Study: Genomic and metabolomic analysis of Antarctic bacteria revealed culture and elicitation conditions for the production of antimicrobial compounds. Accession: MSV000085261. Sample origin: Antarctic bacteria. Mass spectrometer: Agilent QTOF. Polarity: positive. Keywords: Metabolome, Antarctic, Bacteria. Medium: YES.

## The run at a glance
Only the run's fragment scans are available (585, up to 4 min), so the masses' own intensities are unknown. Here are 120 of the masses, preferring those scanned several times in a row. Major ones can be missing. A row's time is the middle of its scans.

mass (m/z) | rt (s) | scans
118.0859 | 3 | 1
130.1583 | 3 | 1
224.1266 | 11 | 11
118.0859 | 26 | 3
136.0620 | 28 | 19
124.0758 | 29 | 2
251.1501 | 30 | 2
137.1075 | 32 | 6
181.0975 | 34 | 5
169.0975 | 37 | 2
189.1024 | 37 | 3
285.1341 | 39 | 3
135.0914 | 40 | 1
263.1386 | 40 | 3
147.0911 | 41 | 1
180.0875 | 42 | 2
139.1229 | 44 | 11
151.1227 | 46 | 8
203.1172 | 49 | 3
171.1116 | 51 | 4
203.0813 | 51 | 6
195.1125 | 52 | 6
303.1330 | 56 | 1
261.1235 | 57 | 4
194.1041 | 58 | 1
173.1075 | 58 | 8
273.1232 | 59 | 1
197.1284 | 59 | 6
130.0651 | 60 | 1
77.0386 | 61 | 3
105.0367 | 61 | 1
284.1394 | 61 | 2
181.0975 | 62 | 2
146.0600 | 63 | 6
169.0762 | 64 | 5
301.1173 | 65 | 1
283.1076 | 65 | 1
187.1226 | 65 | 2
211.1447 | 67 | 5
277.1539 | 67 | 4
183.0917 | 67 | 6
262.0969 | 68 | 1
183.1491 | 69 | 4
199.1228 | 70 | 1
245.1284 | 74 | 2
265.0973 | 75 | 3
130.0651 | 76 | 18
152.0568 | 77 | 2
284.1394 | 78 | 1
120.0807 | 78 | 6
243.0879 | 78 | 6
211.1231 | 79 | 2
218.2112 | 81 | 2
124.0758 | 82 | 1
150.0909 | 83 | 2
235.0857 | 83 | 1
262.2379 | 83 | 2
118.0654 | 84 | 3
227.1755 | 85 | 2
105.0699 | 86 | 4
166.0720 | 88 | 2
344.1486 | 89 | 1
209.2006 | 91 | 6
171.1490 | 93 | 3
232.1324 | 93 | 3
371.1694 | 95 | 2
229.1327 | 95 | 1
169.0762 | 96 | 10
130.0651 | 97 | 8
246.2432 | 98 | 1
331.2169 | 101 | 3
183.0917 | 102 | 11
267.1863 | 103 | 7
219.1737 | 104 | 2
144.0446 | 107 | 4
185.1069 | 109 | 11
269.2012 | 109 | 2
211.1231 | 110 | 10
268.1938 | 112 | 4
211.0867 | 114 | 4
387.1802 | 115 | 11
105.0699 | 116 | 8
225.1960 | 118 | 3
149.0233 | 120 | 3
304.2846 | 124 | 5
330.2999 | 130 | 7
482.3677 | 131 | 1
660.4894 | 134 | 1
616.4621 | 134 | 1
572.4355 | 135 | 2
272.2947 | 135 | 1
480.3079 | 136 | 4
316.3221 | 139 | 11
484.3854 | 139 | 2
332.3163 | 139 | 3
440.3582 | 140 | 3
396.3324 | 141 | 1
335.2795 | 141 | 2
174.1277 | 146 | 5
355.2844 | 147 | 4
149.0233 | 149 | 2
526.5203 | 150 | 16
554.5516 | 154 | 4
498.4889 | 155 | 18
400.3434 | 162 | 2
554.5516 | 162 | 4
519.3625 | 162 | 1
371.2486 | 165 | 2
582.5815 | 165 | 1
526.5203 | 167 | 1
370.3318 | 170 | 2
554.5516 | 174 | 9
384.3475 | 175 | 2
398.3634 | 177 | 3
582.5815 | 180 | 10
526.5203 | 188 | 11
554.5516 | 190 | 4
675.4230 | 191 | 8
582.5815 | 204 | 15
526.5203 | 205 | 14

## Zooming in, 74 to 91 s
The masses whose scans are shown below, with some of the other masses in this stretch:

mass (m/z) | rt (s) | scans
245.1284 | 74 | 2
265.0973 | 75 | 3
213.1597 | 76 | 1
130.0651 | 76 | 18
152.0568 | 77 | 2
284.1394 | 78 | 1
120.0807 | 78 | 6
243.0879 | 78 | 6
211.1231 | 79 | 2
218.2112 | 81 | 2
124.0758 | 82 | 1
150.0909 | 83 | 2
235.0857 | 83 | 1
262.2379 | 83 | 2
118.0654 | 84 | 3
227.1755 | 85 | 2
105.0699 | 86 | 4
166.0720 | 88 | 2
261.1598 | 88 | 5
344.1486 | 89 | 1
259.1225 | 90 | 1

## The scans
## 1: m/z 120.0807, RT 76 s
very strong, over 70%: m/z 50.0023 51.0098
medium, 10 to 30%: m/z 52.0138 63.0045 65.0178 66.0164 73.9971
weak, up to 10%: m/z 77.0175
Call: Composition C8H10N+; not identified further. (p = 0.99).
Annotated peaks: 50.0023 = C3N+ loss of C5H10

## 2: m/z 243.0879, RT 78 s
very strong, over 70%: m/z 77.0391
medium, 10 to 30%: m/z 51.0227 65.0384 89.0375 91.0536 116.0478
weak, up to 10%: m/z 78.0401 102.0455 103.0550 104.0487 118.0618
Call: Level 2: lumichrome | C12H10N4O2 | [M+H]+ | Cc1cc2nc3[nH]c(=O)[nH]c(=O)c3nc2cc1C.
Annotated peaks: 51.0227 = C4H3+ loss of C8H8N4O2; 65.0384 = C5H5+ loss of C7H6N4O2; 77.0391 = C6H5+ phenyl; 89.0375 = C7H5+ loss of C5H6N4O2; 91.0536 = C7H7+ loss of C5H4N4O2; 103.0550 = C8H7+ loss of C4H4N4O2; 104.0487 = C7H6N+ loss of C5H5N3O2; 116.0478 = C8H6N+ loss of C4H5N3O2

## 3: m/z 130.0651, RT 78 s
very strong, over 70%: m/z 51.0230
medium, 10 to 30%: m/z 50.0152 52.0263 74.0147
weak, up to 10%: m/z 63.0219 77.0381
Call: [M+H]+, C9H7N, c12ccccc1nccc2, Quinoline [level 2].
Annotated peaks: 51.0230 = C4H3+ loss of C5H5N; 63.0219 = C5H3+ loss of C4H5N; 77.0381 = C6H5+ phenyl

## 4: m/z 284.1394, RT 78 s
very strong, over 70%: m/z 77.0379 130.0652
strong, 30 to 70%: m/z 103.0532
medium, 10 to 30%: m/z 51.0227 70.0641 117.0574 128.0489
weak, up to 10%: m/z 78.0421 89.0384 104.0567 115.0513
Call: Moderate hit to cyclo(L-Trp-L-Pro), O=C1NC(Cc2c[nH]c3ccccc23)C(=O)N2CCCC12; C16H17N3O2 as [M+H]+. The formula is firmer than the structure.
Annotated peaks: 51.0227 = C4H3+; 70.0641 = C4H8N+; 77.0379 = C6H5+; 89.0384 = C7H5+ loss of C9H13N3O2; 103.0532 = C8H7+ loss of C8H11N3O2; 115.0513 = C4H7N2O2+ loss of C12H11N; 128.0489 = C9H6N+ loss of C7H12N2O2; 130.0652 = C9H8N+ loss of C7H10N2O2

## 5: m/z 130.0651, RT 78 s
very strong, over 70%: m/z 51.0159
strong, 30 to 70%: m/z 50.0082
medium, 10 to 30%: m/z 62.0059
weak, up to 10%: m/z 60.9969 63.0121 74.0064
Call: Tentative composition C9H8N+. Some main peaks are unassigned, so the spectrum may be mixed.

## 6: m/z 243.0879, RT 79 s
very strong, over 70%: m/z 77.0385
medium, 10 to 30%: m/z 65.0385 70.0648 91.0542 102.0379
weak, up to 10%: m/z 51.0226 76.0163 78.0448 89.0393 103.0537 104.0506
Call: Formula C12H10N4O2, ion [M+H]+. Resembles lumichrome (O=c1[nH]c(=O)c2nc3cc(C)c(C)cc3nc2[nH]1) but not peak for peak; possibly an isomer.
Annotated peaks: 51.0226 = C4H3+ loss of C8H8N4O2; 65.0385 = C5H5+ loss of C7H6N4O2; 77.0385 = C6H5+ loss of C6H6N4O2; 89.0393 = C7H5+ loss of C5H6N4O2; 91.0542 = C7H7+ loss of C5H4N4O2; 103.0537 = C8H7+ loss of C4H4N4O2; 104.0506 = C7H6N+ loss of C5H5N3O2

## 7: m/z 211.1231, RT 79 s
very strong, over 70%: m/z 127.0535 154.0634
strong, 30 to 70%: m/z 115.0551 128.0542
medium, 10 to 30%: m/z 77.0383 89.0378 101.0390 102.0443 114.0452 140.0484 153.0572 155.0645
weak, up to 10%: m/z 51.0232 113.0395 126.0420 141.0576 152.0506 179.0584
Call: Ion C14H15N2+, likely [M+H]+ of C14H14N2; structure open. (p = 0.96).
Possible structures for C14H14N2 [M+H]+ (probability): 1-propyl-9H-pyrido[3,4-b]indole, CCCc1nccc2c1[nH]c1ccccc12 0.41; something else 0.59
Annotated peaks: 51.0232 = C4H3+ loss of C10H12N2; 77.0383 = C6H5+ loss of C8H10N2; 89.0378 = C7H5+ loss of C7H10N2; 101.0390 = C8H5+ loss of C6H10N2; 113.0395 = C9H5+ loss of C5H10N2; 115.0551 = C9H7+ loss of C5H8N2; 127.0535 = C10H7+ loss of C4H8N2; 140.0484 = C10H6N+ loss of C4H9N; 152.0506 = C11H6N+ loss of C3H9N; 154.0634 = C11H8N+ loss of C3H7N

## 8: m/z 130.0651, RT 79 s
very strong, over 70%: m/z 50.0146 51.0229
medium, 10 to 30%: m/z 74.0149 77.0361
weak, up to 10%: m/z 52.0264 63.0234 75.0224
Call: [M+H]+ of Quinoline (C9H7N); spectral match. c1ccc2ncccc2c1.
Annotated peaks: 51.0229 = C4H3+ loss of C5H5N; 63.0234 = C5H3+ loss of C4H5N

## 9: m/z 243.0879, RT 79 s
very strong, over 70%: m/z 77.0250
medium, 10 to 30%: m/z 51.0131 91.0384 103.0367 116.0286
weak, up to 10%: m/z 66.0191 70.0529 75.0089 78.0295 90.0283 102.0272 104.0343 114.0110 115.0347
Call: Tentatively lumichrome, Cc1cc2nc3[nH]c(=O)[nH]c(=O)c3nc2cc1C (C12H10N4O2, [M+H]+). A better scan would help confirm this. (p = 0.52).
Possible structures for C12H10N4O2 [M+H]+ (probability): lumichrome, Cc1cc2nc3[nH]c(=O)[nH]c(=O)c3nc2cc1C 0.52; something else 0.48

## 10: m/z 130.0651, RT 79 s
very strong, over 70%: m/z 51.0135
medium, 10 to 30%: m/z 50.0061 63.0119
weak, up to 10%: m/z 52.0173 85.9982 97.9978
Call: Tentative composition C9H8N+. Some main peaks are unassigned, so the spectrum may be mixed.

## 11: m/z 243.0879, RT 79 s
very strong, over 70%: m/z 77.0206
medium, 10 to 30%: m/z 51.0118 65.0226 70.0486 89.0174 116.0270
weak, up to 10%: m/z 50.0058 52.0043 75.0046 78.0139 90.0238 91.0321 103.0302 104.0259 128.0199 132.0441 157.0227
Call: lumichrome, Cc1cc2nc3[nH]c(=O)[nH]c(=O)c3nc2cc1C; C12H10N4O2, [M+H]+. No standard was run. A better scan would help confirm this. (p = 0.91).
Possible structures for C12H10N4O2 [M+H]+ (probability): lumichrome, Cc1cc2nc3[nH]c(=O)[nH]c(=O)c3nc2cc1C 0.91; something else 0.09
Annotated peaks: 132.0441 = C8H6NO+ loss of C4H5N3O

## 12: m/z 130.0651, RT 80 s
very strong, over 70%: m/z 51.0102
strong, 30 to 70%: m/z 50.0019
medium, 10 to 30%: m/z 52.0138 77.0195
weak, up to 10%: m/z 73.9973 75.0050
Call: Likely Quinoline, c1ccc2ncccc2c1 (C9H7N, [M+H]+). (p = 0.74).
Possible structures for C9H7N [M+H]+ (probability): Quinoline, c1ccc2ncccc2c1 0.74; Isoquinoline, c1ccc2cnccc2c1 0.06; something else 0.20
Annotated peaks: 50.0019 = C3N+ loss of C6H8

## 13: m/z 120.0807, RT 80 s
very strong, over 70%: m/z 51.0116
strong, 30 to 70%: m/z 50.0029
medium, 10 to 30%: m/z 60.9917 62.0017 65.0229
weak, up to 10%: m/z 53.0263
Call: Composition C8H10N+; not identified further. (p = 0.99).
Annotated peaks: 50.0029 = C3N+ loss of C5H10; 62.0017 = C4N+ loss of C4H10

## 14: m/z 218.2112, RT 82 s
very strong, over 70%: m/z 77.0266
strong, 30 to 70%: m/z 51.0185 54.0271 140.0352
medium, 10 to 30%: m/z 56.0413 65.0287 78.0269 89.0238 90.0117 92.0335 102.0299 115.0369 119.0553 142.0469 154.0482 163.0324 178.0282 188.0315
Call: Tentative composition C12H28NO2+. A better scan would help confirm this. Some main peaks are unassigned, so the spectrum may be mixed.

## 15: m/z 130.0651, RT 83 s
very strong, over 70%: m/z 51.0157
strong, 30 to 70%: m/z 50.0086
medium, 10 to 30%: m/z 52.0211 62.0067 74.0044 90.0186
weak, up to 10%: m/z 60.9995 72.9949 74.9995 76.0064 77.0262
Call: Tentative composition C9H8N+. Some main peaks are unassigned, so the spectrum may be mixed.

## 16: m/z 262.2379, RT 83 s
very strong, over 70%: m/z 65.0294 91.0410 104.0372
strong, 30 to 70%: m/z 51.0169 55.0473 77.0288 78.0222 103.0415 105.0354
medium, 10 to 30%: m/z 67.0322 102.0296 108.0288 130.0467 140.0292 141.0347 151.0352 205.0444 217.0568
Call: Tentative composition C14H32NO3+. A better scan would help confirm this. Some main peaks are unassigned, so the spectrum may be mixed.

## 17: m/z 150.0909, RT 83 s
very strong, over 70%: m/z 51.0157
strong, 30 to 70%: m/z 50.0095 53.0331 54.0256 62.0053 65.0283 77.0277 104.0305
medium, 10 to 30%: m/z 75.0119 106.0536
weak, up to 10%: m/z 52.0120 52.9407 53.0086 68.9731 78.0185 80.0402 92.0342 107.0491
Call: Tentative composition C9H12NO+. A better scan would help confirm this. Some main peaks are unassigned, so the spectrum may be mixed.

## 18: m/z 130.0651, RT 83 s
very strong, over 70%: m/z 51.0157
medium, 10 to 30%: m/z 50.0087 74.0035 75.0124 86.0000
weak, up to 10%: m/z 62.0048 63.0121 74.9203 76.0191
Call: Tentative composition C9H8N+. Some main peaks are unassigned, so the spectrum may be mixed.

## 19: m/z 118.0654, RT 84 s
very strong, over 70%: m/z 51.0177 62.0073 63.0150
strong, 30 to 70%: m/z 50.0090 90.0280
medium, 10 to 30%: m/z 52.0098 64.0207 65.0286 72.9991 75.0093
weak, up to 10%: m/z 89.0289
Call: Tentative composition C8H8N+. Some main peaks are unassigned, so the spectrum may be mixed.

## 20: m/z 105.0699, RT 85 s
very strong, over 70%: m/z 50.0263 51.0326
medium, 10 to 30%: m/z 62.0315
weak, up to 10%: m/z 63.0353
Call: Tentative composition C8H9+. Some main peaks are unassigned, so the spectrum may be mixed.

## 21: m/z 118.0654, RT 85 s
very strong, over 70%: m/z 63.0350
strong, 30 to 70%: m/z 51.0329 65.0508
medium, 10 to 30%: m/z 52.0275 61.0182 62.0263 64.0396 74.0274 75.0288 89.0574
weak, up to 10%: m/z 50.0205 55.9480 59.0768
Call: Tentative composition C8H8N+. Some main peaks are unassigned, so the spectrum may be mixed.

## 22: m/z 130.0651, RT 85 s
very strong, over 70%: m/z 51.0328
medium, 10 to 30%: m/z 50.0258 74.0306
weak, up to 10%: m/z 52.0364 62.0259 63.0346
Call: Composition C9H8N+; not identified further. A better scan would help confirm this. Some main peaks are unassigned, so the spectrum may be mixed.

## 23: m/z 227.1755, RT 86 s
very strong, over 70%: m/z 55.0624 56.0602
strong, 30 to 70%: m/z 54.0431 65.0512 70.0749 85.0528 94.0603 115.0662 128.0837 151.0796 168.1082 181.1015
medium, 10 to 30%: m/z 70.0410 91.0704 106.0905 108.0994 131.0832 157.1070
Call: Tentative composition C12H23N2O2+. A better scan would help confirm this. Some main peaks are unassigned, so the spectrum may be mixed.

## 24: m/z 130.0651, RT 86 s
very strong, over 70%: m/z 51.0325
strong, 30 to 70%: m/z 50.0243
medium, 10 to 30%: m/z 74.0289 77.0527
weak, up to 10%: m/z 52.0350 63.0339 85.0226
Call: Composition C9H8N+; not identified further. A better scan would help confirm this. Some main peaks are unassigned, so the spectrum may be mixed.

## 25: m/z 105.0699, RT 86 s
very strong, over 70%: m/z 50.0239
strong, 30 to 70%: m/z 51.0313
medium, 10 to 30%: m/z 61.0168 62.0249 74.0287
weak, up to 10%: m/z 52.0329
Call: Tentative composition C8H9+. Some main peaks are unassigned, so the spectrum may be mixed.

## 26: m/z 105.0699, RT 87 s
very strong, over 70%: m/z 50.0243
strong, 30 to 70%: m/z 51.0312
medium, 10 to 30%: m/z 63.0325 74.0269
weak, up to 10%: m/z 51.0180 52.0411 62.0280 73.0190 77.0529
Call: Tentative composition C8H9+. Some main peaks are unassigned, so the spectrum may be mixed.

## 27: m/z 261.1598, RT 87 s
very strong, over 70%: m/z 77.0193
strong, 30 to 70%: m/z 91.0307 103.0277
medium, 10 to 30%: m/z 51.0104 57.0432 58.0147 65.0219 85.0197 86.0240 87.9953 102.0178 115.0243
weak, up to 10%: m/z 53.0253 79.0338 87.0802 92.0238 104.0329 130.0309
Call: Tentative composition C15H21N2O2+. A better scan would help confirm this. Some main peaks are unassigned, so the spectrum may be mixed.

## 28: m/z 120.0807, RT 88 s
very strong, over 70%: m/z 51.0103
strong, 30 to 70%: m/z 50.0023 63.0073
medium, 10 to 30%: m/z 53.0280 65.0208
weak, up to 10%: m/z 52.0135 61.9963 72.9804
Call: Composition C8H10N+; not identified further. (p = 0.99).
Annotated peaks: 50.0023 = C3N+ loss of C5H10

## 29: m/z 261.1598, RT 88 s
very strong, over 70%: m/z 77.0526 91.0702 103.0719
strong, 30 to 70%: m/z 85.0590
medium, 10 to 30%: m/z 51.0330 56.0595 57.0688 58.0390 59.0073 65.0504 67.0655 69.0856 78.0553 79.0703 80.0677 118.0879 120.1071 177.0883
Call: Tentative composition C15H21N2O2+. A better scan would help confirm this. Some main peaks are unassigned, so the spectrum may be mixed.

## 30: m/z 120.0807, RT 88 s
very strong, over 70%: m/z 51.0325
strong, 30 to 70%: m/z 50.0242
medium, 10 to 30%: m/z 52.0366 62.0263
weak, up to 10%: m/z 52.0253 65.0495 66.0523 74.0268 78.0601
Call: Tentative composition C8H10N+. Some main peaks are unassigned, so the spectrum may be mixed.

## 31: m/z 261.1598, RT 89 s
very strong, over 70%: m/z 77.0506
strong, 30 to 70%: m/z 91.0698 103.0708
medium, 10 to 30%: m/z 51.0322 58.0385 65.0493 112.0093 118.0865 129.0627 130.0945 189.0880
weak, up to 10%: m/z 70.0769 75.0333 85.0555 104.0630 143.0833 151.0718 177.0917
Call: Tentative composition C15H21N2O2+. A better scan would help confirm this. Some main peaks are unassigned, so the spectrum may be mixed.

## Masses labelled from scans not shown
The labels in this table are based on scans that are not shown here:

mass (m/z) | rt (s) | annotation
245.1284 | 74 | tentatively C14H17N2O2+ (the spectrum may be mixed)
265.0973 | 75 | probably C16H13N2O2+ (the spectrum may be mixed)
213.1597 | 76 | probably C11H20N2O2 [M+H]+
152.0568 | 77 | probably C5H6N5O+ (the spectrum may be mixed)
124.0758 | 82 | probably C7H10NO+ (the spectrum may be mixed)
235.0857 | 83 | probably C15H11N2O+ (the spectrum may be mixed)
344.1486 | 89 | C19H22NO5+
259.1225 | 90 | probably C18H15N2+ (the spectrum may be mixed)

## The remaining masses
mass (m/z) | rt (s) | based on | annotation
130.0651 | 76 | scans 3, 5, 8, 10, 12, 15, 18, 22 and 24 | putatively Quinoline, C9H7N [M+H]+
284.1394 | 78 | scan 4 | tentatively cyclo(L-Trp-L-Pro) or an isomer, C16H17N3O2 [M+H]+
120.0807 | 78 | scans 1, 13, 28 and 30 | C8H10N+
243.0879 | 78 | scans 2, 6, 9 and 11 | putatively lumichrome, C12H10N4O2 [M+H]+
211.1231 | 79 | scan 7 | probably C14H14N2 [M+H]+
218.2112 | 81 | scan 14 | tentatively C12H28NO2+ (the spectrum may be mixed)
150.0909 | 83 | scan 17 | tentatively C9H12NO+ (the spectrum may be mixed)
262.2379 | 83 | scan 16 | tentatively C14H32NO3+ (the spectrum may be mixed)
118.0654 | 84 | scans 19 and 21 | tentatively C8H8N+ (the spectrum may be mixed)
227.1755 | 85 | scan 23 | tentatively C12H23N2O2+ (the spectrum may be mixed)
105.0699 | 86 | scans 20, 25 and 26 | tentatively C8H9+ (the spectrum may be mixed)
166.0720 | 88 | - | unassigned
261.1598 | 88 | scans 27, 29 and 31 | tentatively C15H21N2O2+ (the spectrum may be mixed)